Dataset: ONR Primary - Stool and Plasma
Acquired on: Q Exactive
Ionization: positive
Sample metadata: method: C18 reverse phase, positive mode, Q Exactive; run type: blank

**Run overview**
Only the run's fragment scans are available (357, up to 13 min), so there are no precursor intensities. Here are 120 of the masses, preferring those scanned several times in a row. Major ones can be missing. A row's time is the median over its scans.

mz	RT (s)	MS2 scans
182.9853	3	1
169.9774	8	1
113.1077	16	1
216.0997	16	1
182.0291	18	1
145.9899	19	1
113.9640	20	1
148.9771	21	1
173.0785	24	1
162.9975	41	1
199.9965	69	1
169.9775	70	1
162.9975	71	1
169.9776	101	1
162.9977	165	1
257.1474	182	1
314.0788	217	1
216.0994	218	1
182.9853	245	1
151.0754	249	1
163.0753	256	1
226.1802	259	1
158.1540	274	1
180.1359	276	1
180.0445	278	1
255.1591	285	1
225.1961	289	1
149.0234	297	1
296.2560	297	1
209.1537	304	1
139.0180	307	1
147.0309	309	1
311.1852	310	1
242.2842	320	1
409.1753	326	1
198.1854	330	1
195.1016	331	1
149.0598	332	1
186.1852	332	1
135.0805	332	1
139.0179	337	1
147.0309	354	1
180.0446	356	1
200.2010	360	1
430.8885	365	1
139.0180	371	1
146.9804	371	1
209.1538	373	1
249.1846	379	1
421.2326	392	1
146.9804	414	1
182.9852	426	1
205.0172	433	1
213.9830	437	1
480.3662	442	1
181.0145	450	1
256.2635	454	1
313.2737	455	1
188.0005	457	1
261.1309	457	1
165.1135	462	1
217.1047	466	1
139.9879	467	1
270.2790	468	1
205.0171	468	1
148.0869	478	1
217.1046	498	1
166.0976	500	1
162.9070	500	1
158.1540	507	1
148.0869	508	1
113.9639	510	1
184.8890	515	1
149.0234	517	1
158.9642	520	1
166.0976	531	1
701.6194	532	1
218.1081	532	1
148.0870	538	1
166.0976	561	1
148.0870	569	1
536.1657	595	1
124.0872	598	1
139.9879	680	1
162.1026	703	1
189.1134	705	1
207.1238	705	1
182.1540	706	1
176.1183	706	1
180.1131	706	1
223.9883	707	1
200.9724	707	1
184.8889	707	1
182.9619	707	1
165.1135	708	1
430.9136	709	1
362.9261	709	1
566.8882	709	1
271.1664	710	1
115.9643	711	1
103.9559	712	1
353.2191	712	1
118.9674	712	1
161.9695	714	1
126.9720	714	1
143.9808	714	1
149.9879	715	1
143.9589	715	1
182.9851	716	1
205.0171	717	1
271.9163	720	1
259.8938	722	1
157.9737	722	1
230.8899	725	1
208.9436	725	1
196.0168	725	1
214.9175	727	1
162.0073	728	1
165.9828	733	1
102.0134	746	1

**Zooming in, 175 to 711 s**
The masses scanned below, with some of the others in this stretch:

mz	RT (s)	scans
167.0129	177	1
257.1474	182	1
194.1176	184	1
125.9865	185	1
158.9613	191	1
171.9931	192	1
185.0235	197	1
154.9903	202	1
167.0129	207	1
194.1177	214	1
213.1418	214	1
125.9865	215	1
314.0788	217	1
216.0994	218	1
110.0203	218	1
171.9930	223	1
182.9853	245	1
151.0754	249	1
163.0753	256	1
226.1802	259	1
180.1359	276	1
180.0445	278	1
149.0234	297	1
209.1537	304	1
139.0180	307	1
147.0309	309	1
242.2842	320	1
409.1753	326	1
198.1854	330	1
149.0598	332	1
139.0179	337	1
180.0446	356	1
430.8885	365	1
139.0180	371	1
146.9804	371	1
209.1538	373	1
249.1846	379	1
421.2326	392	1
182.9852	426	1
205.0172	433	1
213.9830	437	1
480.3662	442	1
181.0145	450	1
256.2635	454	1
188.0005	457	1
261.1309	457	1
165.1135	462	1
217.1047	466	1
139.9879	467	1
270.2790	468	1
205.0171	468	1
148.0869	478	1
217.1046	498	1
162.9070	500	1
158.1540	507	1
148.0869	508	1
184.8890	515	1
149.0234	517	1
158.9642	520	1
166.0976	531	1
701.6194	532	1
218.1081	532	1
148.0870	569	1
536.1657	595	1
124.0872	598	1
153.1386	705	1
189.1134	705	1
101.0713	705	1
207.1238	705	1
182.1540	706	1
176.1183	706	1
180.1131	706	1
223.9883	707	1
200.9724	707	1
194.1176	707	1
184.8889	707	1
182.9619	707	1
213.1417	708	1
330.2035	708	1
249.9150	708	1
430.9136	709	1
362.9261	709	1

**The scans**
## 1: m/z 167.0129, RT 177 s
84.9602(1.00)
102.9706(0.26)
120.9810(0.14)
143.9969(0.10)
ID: Reads as inorganic or metal-containing ion.

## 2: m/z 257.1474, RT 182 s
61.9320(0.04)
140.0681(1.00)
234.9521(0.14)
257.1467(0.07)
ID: The ion is C10H22N2NaO4+. A better scan would help confirm this.
Peak formulas, by exact mass: m/z 257.1467 precursor; m/z 140.0681 C5H11NNaO2+

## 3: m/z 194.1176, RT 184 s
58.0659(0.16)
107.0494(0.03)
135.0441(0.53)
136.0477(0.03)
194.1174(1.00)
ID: Tentatively (4-carboxyphenyl)methyl-trimethylazanium, C[N+](C)(C)Cc1ccc(C(=O)O)cc1 (C11H16NO2, [M]+).
Peak formulas, by exact mass: m/z 194.1174 precursor; m/z 135.0441 C8H7O2+; m/z 107.0494 C7H7O+; m/z 58.0659 C3H8N+
Ranked candidates for C11H16NO2 [M]+: 58% (4-carboxyphenyl)methyl-trimethylazanium, C[N+](C)(C)Cc1ccc(C(=O)O)cc1; 6% (3-carboxyphenyl)methyl-trimethylazanium, C[N+](C)(C)Cc1cccc(C(=O)O)c1; 36% none of these

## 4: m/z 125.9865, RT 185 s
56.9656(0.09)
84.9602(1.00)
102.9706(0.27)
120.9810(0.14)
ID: Reads as calcium adduct ion (CaC3H4NO2+).

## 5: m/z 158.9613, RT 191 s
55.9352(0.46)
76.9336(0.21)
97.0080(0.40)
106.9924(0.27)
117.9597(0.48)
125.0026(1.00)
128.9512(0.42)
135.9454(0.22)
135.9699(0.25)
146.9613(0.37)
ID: Reads as salt cluster ion.

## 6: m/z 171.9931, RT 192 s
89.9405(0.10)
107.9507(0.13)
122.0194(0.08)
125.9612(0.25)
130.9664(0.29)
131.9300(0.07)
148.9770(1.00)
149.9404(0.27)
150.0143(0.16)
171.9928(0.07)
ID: Reads as inorganic or metal-containing ion.

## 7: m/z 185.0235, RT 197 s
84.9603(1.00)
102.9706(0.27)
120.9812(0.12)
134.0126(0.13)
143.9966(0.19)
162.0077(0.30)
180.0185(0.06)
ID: Reads as calcium adduct ion (CaC5H9N2O3+).

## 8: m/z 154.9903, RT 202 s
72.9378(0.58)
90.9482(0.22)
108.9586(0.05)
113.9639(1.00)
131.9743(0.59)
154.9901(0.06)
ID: Reads as inorganic or metal-containing ion.

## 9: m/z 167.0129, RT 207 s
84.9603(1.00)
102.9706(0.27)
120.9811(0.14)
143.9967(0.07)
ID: Reads as inorganic or metal-containing ion.

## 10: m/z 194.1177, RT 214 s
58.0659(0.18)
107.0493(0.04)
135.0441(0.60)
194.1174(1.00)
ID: Tentatively (4-carboxyphenyl)methyl-trimethylazanium, C[N+](C)(C)Cc1ccc(C(=O)O)cc1 (C11H16NO2, [M]+).
Peak formulas, by exact mass: m/z 194.1174 precursor; m/z 135.0441 C8H7O2+; m/z 107.0493 C7H7O+; m/z 58.0659 C3H8N+
Ranked candidates for C11H16NO2 [M]+: 58% (4-carboxyphenyl)methyl-trimethylazanium, C[N+](C)(C)Cc1ccc(C(=O)O)cc1; 6% (3-carboxyphenyl)methyl-trimethylazanium, C[N+](C)(C)Cc1cccc(C(=O)O)c1; 36% none of these

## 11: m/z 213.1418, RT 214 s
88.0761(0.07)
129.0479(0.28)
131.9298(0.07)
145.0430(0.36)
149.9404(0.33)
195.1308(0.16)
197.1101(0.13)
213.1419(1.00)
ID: Neutral losses: H2O to 195.1308.

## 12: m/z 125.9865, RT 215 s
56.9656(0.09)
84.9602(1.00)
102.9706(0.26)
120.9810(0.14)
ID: Reads as calcium adduct ion (CaC3H4NO2+).

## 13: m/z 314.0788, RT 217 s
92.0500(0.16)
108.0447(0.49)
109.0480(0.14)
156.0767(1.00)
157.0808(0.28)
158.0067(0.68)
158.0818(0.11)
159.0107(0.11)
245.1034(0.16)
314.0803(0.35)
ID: Not annotated.

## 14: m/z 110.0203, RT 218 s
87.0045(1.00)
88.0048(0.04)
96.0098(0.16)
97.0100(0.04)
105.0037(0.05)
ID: Reads as inorganic or metal-containing ion.

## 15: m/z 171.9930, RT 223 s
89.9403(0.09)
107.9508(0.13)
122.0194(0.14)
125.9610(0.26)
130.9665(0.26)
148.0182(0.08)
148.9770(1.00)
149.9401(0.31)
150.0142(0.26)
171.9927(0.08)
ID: Reads as inorganic or metal-containing ion.

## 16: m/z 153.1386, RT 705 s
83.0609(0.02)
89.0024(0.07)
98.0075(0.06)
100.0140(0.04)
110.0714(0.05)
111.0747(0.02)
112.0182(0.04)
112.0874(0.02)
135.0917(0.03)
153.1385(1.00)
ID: The ion is C9H17N2+. A better scan would help confirm this.

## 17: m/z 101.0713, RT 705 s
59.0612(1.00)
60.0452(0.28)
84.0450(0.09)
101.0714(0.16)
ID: Likely formula C4H8N2O ([M+H]+, ion C4H9N2O+). Likely class: Carboxylic acids and derivatives.
Peak formulas, by exact mass: m/z 101.0714 precursor; m/z 84.0450 C4H6NO+; m/z 60.0452 C2H6NO+; m/z 59.0612 C2H7N2+
Ranked candidates for C4H8N2O [M+H]+: 20% N-(1-aminoethylidene)acetamide, CC(=O)N=C(C)N; 5% N-(methyliminomethyl)acetamide, CN=CNC(C)=O; 75% none of these

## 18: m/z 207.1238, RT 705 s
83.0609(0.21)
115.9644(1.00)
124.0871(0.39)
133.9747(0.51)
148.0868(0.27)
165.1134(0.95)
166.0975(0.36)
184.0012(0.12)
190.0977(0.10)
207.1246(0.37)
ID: The ion is C10H15N4O+.
Peak formulas, by exact mass: m/z 207.1246 precursor; m/z 190.0977 C10H12N3O+; m/z 166.0975 C8H12N3O+; m/z 165.1134 C8H13N4+; m/z 148.0868 C8H10N3+; m/z 124.0871 C6H10N3+; m/z 83.0609 C4H7N2+

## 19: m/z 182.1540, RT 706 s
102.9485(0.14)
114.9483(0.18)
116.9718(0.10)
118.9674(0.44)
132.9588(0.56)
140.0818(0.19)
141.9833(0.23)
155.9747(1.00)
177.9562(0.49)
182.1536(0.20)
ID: Best ion formula, uncertain: C11H20NO+. The call may need more than this one scan. Some main peaks are unassigned, so the spectrum may be mixed.

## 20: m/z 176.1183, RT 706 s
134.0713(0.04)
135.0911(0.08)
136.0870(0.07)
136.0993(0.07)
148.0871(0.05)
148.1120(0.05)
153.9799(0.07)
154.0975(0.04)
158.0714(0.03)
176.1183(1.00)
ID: Best ion formula, uncertain: C10H14N3+.

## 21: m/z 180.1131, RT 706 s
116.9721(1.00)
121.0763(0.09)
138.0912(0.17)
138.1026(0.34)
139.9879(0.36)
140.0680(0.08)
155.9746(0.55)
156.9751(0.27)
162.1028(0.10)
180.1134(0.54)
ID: Likely formula C9H13N3O ([M+H]+, ion C9H14N3O+). Some main peaks are unassigned, so the spectrum may be mixed.

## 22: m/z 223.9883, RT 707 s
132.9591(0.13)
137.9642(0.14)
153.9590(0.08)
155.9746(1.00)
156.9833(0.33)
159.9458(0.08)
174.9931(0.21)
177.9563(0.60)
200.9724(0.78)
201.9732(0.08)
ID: Reads as inorganic or metal-containing ion.

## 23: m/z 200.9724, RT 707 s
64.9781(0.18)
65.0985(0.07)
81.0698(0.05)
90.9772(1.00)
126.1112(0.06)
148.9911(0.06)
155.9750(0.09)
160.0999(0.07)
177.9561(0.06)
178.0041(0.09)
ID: Reads as inorganic or metal-containing ion.

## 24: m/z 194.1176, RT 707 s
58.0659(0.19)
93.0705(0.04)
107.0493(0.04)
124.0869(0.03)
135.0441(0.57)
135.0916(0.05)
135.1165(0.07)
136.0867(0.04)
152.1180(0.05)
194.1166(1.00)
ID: Tentatively (4-carboxyphenyl)methyl-trimethylazanium, C[N+](C)(C)Cc1ccc(C(=O)O)cc1 (C11H16NO2, [M]+).
Peak formulas, by exact mass: m/z 194.1166 precursor; m/z 135.1165 C10H15+; m/z 135.0441 C8H7O2+; m/z 107.0493 C7H7O+; m/z 93.0705 C7H9+; m/z 58.0659 C3H8N+
Ranked candidates for C11H16NO2 [M]+: 52% (4-carboxyphenyl)methyl-trimethylazanium, C[N+](C)(C)Cc1ccc(C(=O)O)cc1; 6% (3-carboxyphenyl)methyl-trimethylazanium, C[N+](C)(C)Cc1cccc(C(=O)O)c1; 42% none of these

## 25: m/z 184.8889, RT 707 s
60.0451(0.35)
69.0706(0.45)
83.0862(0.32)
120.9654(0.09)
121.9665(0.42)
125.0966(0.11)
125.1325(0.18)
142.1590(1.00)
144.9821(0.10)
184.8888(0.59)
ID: Reads as inorganic or metal-containing ion. A better scan would help confirm this.

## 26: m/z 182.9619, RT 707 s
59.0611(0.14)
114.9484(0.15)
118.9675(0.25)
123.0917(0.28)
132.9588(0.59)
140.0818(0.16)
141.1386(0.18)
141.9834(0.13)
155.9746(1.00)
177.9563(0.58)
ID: Reads as inorganic or metal-containing ion.

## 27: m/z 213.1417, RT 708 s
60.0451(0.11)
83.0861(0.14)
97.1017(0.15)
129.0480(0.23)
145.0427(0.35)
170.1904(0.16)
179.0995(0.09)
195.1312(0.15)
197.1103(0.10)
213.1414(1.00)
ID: Neutral losses: H2O to 195.1312.

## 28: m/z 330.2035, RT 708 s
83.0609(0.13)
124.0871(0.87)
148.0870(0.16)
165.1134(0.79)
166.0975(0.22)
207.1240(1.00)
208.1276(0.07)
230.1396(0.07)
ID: Best ion formula, uncertain: C16H24N7O+. This ion alone may not settle the call.
Peak formulas, by exact mass: m/z 230.1396 C12H16N5+; m/z 207.1240 C10H15N4O+; m/z 166.0975 C8H12N3O+; m/z 165.1134 C8H13N4+; m/z 148.0870 C8H10N3+; m/z 124.0871 C6H10N3+; m/z 83.0609 C4H7N2+

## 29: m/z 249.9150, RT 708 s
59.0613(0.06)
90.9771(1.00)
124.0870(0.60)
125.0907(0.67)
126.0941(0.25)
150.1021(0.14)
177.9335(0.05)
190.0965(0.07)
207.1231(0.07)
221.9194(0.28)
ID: Reads as inorganic or metal-containing ion. A better scan would help confirm this.

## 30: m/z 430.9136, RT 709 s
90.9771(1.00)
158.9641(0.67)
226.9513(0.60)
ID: Reads as salt cluster ion.

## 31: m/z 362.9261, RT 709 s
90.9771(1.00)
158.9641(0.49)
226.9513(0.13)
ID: Reads as salt cluster ion.

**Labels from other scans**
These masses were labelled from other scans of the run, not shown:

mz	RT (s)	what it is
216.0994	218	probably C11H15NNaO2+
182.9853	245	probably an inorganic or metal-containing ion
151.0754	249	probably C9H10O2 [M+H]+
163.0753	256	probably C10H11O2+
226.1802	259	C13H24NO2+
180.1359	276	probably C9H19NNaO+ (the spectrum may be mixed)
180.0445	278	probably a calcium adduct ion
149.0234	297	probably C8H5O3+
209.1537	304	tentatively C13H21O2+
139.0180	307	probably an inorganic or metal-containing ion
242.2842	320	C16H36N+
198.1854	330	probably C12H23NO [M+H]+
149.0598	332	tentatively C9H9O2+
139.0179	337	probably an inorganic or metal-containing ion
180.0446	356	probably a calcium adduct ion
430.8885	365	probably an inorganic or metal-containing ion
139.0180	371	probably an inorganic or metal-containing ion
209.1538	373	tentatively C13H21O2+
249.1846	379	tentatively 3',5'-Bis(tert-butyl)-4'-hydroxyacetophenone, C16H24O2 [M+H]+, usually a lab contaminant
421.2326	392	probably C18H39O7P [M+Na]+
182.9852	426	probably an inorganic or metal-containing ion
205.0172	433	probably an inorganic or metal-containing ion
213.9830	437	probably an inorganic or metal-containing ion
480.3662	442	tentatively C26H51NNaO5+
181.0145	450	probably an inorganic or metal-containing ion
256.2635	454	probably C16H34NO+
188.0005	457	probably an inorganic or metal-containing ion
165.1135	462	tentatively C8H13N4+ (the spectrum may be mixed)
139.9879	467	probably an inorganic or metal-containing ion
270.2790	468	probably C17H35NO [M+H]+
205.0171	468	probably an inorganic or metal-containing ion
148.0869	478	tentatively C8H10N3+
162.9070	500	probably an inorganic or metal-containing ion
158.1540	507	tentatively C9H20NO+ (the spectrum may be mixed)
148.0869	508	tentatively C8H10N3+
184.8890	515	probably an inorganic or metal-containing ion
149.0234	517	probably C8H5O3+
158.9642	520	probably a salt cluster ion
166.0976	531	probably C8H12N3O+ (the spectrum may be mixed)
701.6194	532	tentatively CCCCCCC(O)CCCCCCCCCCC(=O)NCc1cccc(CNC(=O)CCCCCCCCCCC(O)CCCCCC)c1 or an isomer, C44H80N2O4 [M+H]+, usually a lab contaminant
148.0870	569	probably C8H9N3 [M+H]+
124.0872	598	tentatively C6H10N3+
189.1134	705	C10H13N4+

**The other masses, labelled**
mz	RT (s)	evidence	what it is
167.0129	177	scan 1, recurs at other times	probably an inorganic or metal-containing ion (perhaps background, or a peak's tail)
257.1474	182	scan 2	probably C10H22N2NaO4+
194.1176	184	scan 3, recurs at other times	tentatively (4-carboxyphenyl)methyl-trimethylazanium, C11H16NO2 [M]+, usually a lab contaminant (perhaps background, or a peak's tail)
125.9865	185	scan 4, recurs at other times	probably a calcium adduct ion (perhaps background, or a peak's tail)
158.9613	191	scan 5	probably a salt cluster ion
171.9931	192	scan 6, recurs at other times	probably an inorganic or metal-containing ion (perhaps background, or a peak's tail)
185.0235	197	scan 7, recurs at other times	probably a calcium adduct ion (perhaps background, or a peak's tail)
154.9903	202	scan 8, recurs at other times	probably an inorganic or metal-containing ion (perhaps background, or a peak's tail)
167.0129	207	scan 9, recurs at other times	probably an inorganic or metal-containing ion (perhaps background, or a peak's tail)
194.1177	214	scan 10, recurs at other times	tentatively (4-carboxyphenyl)methyl-trimethylazanium, C11H16NO2 [M]+, usually a lab contaminant (perhaps background, or a peak's tail)
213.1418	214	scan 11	unlabelled
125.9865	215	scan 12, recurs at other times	probably a calcium adduct ion (perhaps background, or a peak's tail)
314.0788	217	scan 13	unlabelled
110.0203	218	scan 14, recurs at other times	probably an inorganic or metal-containing ion (perhaps background, or a peak's tail)
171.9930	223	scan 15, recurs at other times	probably an inorganic or metal-containing ion (perhaps background, or a peak's tail)
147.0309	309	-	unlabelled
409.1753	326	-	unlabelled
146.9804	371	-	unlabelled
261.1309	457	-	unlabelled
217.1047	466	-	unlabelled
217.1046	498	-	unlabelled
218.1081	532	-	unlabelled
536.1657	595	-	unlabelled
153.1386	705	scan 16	probably C9H17N2+
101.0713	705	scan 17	probably C4H8N2O [M+H]+
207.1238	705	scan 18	C10H15N4O+
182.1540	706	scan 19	tentatively C11H20NO+ (the spectrum may be mixed)
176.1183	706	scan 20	tentatively C10H14N3+
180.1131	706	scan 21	probably C9H13N3O [M+H]+ (the spectrum may be mixed)
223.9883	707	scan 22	probably an inorganic or metal-containing ion
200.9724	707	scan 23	probably an inorganic or metal-containing ion
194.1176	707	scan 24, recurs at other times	tentatively (4-carboxyphenyl)methyl-trimethylazanium, C11H16NO2 [M]+, usually a lab contaminant (perhaps background, or a peak's tail)
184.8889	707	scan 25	probably an inorganic or metal-containing ion
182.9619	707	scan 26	probably an inorganic or metal-containing ion
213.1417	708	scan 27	unlabelled
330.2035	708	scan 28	tentatively C16H24N7O+
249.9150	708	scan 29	probably an inorganic or metal-containing ion
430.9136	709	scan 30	probably a salt cluster ion
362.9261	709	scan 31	probably a salt cluster ion